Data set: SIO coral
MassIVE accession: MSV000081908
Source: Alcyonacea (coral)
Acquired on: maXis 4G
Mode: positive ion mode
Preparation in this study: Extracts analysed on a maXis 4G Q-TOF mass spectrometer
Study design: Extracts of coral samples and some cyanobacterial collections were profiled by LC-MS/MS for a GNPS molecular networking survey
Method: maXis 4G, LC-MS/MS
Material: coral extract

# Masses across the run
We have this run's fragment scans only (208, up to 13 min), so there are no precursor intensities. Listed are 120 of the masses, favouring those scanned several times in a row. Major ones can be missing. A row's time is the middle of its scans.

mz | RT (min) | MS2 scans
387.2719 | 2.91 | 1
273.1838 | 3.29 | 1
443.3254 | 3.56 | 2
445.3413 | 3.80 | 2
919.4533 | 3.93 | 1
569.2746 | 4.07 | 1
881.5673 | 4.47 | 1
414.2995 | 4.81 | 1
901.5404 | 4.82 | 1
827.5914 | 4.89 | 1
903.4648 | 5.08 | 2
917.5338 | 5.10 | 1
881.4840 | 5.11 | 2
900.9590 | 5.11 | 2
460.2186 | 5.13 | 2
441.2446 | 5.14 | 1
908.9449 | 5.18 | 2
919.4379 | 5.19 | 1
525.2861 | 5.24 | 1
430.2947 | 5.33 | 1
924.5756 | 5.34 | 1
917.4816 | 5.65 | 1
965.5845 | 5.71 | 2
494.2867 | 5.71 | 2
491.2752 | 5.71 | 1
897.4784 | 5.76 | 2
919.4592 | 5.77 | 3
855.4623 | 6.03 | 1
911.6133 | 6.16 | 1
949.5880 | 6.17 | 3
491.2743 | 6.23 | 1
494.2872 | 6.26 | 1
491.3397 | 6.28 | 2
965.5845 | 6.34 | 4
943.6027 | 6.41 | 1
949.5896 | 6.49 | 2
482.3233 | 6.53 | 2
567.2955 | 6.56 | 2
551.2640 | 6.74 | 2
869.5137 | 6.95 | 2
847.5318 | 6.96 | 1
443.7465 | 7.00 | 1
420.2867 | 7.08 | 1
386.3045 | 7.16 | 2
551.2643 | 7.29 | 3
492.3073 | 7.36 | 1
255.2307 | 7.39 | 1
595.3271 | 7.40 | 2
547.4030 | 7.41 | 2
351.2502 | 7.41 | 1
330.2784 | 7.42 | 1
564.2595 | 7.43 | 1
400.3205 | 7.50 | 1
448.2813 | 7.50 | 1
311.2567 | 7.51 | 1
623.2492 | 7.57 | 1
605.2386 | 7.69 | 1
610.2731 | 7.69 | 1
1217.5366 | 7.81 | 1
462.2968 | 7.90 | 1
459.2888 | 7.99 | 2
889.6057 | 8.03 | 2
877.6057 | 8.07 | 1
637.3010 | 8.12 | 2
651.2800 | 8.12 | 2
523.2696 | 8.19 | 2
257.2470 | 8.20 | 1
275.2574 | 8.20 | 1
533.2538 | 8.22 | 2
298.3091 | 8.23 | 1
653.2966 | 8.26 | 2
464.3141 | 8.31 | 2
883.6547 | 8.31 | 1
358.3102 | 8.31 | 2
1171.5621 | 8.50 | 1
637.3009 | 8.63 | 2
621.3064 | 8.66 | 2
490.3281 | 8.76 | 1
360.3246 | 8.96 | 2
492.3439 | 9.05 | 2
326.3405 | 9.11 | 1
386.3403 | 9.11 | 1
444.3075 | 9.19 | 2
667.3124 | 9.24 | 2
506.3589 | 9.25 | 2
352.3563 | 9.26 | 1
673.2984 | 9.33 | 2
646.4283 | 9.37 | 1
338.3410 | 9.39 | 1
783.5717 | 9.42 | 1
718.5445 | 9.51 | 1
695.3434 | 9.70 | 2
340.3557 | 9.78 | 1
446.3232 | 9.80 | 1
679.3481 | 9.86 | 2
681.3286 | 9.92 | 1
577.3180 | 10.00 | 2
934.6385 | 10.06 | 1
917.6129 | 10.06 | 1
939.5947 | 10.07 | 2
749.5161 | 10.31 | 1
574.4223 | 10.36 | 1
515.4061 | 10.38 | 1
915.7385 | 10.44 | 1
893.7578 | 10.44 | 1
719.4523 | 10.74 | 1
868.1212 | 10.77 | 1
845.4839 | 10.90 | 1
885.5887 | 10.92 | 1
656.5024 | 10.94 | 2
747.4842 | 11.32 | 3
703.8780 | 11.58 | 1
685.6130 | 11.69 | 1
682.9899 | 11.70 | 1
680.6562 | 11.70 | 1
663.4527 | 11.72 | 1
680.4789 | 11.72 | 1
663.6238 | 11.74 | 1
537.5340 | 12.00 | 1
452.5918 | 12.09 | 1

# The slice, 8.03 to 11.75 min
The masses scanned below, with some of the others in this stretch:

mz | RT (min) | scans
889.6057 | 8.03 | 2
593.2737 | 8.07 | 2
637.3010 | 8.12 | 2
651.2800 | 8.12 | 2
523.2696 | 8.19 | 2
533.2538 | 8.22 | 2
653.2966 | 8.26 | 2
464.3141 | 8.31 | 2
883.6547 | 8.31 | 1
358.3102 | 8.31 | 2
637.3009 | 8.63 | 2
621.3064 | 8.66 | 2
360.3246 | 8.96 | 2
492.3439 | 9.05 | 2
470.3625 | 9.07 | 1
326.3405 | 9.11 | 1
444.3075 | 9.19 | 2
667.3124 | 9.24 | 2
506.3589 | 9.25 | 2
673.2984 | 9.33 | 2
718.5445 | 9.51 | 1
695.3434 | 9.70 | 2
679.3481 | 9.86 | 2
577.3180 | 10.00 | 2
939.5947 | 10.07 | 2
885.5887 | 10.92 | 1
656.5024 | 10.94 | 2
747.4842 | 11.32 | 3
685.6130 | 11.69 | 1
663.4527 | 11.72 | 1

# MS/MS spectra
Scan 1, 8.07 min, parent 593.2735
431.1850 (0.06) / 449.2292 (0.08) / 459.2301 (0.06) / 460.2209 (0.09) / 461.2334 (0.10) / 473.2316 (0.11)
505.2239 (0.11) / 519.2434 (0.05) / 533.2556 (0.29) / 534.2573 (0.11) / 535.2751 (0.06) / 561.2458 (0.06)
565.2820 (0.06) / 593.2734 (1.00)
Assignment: Tentative composition C35H37N4O5+. Estimated probability 0.53.
Assigned peaks: m/z 459.2301 C33H31O2+ loss of C2H6N4O3; m/z 460.2209 C27H30N3O4+ loss of C8H7NO; m/z 461.2334 C30H29N4O+ loss of C5H8O4; m/z 505.2239 C31H29N4O3+ loss of C4H8O2; m/z 533.2556 C33H33N4O3+ loss of C2H4O2; m/z 561.2458 C34H33N4O4+ loss of CH4O; m/z 565.2820 C34H37N4O4+ loss of CO; m/z 593.2734 C35H37N4O5+ (precursor)

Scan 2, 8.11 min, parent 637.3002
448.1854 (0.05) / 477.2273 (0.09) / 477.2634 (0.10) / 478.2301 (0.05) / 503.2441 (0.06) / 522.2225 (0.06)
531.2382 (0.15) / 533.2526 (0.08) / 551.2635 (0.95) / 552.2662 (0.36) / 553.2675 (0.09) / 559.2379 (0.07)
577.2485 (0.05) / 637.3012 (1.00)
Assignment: C35H38FN8O3+ fits the precursor's mass; [M+H]+ of C35H37FN8O3. Structure not assigned.
Assigned peaks: m/z 522.2225 C29H28N7O3+ loss of C6H10FN; m/z 637.3012 C35H38FN8O3+ (precursor)

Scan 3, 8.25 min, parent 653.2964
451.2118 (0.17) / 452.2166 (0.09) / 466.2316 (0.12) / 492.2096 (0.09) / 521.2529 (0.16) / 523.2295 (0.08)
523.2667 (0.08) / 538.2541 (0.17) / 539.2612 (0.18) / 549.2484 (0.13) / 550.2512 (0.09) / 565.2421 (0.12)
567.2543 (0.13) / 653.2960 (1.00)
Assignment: Likely formula C37H40N4O7 ([M+H]+, ion C37H41N4O7+). Estimated probability 0.73.
Assigned peaks: m/z 452.2166 C25H30N3O5+; m/z 466.2316 C26H32N3O5+ loss of C11H9NO2; m/z 492.2096 C27H30N3O6+ loss of C10H11NO; m/z 521.2529 C32H33N4O3+ loss of C5H8O4; m/z 549.2484 C33H33N4O4+ loss of C4H8O3; m/z 550.2512 C30H36N3O7+ loss of C7H5N; m/z 565.2421 C33H33N4O5+ loss of C4H8O2

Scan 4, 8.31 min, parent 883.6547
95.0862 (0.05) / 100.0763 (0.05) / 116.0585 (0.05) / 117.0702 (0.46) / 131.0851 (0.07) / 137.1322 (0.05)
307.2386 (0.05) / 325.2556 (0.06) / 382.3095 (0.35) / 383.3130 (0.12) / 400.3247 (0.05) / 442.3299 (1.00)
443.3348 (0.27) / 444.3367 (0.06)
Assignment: Possibly a dimer of the ion at 442.3299. Small ions: 137.1322 C10H17+, 131.0851 C10H11+, 117.0702 C9H9+. No formula scored well. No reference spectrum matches.

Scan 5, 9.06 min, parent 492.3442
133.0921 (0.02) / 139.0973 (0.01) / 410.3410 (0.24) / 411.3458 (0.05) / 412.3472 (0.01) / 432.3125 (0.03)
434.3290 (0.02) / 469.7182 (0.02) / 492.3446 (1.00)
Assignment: Ion formula C30H47NNaO3+; adduct and structure open. Another ion of the same compound would help confirm this. Estimated probability 0.95.
Assigned peaks: m/z 410.3410 C28H44NO+ loss of C2H3NaO2; m/z 492.3446 C30H47NNaO3+ (precursor)

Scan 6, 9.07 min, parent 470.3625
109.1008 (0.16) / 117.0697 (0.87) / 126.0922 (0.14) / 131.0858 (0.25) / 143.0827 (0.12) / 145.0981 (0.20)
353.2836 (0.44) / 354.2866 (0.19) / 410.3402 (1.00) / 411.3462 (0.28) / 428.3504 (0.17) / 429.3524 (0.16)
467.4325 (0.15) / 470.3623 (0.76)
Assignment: Ion formula C30H48NO3+; adduct and structure open. Estimated probability 0.96.
Assigned peaks: m/z 109.1008 C8H13+; m/z 117.0697 C9H9+; m/z 131.0858 C10H11+; m/z 353.2836 C25H37O+ loss of C5H11NO2; m/z 410.3402 C28H44NO+ loss of C2H4O2; m/z 428.3504 C28H46NO2+ loss of C2H2O; m/z 470.3623 C30H48NO3+ (precursor)

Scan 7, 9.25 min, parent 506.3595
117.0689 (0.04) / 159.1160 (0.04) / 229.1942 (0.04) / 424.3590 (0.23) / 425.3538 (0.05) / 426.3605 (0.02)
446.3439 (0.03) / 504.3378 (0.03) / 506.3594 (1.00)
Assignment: Small ions: 159.1160 C12H15+, 117.0689 C9H9+. No formula scored well. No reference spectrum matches.

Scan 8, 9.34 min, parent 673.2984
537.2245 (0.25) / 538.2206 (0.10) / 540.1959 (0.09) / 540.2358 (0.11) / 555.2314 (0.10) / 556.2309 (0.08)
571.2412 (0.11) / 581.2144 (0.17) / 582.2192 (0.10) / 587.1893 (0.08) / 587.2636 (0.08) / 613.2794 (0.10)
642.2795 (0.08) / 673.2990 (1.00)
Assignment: Tentative composition C38H42N4NaO6+. Another ion of the same compound would help confirm this. Estimated probability 0.70.
Assigned peaks: m/z 555.2314 C30H34N3NaO6+•; m/z 571.2412 C36H36NaO5+ loss of C2H6N4O; m/z 587.1893 C32H28N4NaO6+ loss of C6H14; m/z 642.2795 C37H39N4NaO5+•; m/z 673.2990 C38H42N4NaO6+ (precursor)

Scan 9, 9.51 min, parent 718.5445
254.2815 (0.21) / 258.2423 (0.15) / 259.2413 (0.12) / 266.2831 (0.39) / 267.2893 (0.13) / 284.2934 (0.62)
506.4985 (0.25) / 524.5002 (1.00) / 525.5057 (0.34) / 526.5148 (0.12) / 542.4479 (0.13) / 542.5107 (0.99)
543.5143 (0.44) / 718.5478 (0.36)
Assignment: [M+H]+ of C39H75NO10; probably CCCCCCCCCCCCCCCC(O)C(COC1OC(C(=O)O)C(O)C(O)C1O)NC(=O)C(O)CCCCCCCCCCCCC or a near isomer. Estimated probability 0.73.
Assigned peaks: m/z 258.2423 C15H32NO2+; m/z 259.2413 C19H31+; m/z 266.2831 C18H36N+; m/z 284.2934 C18H38NO+; m/z 524.5002 C33H66NO3+ loss of C6H10O7; m/z 526.5148 C33H68NO3+ loss of C6H8O7; m/z 542.5107 C33H68NO4+ loss of C6H8O6; m/z 718.5478 C39H76NO10+ (precursor)

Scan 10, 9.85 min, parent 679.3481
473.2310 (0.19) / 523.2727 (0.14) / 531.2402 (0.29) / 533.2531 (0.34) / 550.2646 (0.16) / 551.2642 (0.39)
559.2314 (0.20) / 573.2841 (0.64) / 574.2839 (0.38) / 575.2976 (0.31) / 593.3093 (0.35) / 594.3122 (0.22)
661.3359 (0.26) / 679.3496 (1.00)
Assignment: Likely formula C40H46N4O6 ([M+H]+, ion C40H47N4O6+). Estimated probability 0.91. Likely class: Tetrapyrroles and derivatives.
Assigned peaks: m/z 523.2727 C37H35N2O+; m/z 533.2531 C33H33N4O3+ loss of C7H14O3; m/z 551.2642 C33H35N4O4+ loss of C7H12O2; m/z 559.2314 C36H33NO5+•; m/z 573.2841 C36H37N4O3+ loss of C4H10O3; m/z 574.2839 C37H38N2O4+•; m/z 593.3093 C36H41N4O4+ loss of C4H6O2; m/z 661.3359 C40H45N4O5+ loss of H2O; m/z 679.3496 C40H47N4O6+ (precursor)

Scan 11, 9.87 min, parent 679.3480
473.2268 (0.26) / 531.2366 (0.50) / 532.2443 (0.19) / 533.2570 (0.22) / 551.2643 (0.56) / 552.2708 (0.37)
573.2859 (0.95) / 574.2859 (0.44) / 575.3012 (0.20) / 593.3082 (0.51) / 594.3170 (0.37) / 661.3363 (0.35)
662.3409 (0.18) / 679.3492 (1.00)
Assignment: Likely formula C40H46N4O6 ([M+H]+, ion C40H47N4O6+). Estimated probability 0.90. Likely class: Tetrapyrroles and derivatives.
Assigned peaks: m/z 473.2268 C37H29+; m/z 531.2366 C33H31N4O3+ loss of C7H16O3; m/z 533.2570 C38H33N2O+; m/z 551.2643 C33H35N4O4+ loss of C7H12O2; m/z 552.2708 C35H38NO5+ loss of C5H9N3O; m/z 573.2859 C36H37N4O3+ loss of C4H10O3; m/z 575.3012 C36H39N4O3+ loss of C4H8O3; m/z 593.3082 C36H41N4O4+ loss of C4H6O2; m/z 594.3170 C38H44NO5+ loss of C2H3N3O; m/z 661.3363 C40H45N4O5+ loss of H2O; m/z 662.3409 C40H46N4O5+•; m/z 679.3492 C40H47N4O6+ (precursor)

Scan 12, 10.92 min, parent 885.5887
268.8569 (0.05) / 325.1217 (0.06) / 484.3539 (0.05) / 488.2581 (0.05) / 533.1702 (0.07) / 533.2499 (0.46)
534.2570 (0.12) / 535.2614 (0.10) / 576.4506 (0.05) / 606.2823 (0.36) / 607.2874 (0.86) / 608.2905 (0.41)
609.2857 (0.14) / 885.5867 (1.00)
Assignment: Likely formula C56H76N4O5 ([M+H]+, ion C56H77N4O5+).

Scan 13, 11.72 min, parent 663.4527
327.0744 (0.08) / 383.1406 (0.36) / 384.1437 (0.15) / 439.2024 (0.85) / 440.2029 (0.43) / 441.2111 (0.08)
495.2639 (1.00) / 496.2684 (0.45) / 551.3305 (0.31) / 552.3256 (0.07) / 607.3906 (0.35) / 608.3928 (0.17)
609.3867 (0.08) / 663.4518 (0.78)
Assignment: Neutral formula C42H63O4P ([M+H]+); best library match Tris(2,4-di-tert-butylphenyl)phosphate, SMILES CC(C)(C)c1ccc(OP(=O)(Oc2ccc(C(C)(C)C)cc2C(C)(C)C)Oc2ccc(C(C)(C)C)cc2C(C)(C)C)c(C(C)(C)C)c1.
Assigned peaks: m/z 383.1406 C22H24O4P+; m/z 439.2024 C26H32O4P+; m/z 495.2639 C30H40O4P+ loss of C12H24; m/z 607.3906 C38H56O4P+ loss of C4H8; m/z 663.4518 C42H64O4P+ (precursor)

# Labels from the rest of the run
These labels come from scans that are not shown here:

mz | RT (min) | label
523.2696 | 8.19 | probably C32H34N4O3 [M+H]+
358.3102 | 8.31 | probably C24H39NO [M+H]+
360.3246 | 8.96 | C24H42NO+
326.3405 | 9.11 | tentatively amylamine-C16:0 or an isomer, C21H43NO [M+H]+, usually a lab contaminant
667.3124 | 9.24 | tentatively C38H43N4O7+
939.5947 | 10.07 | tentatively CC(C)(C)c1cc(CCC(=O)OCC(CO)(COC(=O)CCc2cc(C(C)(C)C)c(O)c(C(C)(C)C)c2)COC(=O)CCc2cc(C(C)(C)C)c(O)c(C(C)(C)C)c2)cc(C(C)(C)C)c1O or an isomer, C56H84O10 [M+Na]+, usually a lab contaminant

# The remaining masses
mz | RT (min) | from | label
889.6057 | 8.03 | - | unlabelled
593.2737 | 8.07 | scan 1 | tentatively C35H37N4O5+
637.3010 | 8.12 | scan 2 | probably C35H37FN8O3 [M+H]+
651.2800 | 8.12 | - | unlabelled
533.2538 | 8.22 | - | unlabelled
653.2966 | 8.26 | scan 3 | probably C37H40N4O7 [M+H]+
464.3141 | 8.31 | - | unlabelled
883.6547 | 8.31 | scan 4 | unlabelled
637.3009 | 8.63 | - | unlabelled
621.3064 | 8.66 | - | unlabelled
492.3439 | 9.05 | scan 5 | probably C30H47NNaO3+
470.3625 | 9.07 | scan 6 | C30H48NO3+
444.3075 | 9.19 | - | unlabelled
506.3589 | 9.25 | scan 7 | unlabelled
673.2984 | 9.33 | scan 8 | tentatively C38H42N4NaO6+
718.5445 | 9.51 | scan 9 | likely CCCCCCCCCCCCCCCC(O)C(COC1OC(C(=O)O)C(O)C(O)C1O)NC(=O)C(O)CCCCCCCCCCCCC or an isomer, C39H75NO10 [M+H]+
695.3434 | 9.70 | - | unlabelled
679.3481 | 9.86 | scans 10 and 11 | probably C40H46N4O6 [M+H]+
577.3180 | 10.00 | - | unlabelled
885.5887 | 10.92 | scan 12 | probably C56H76N4O5 [M+H]+
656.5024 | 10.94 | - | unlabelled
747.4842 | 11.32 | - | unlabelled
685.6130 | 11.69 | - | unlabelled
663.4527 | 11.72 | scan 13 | putatively Tris(2,4-di-tert-butylphenyl)phosphate, C42H63O4P [M+H]+, usually a lab contaminant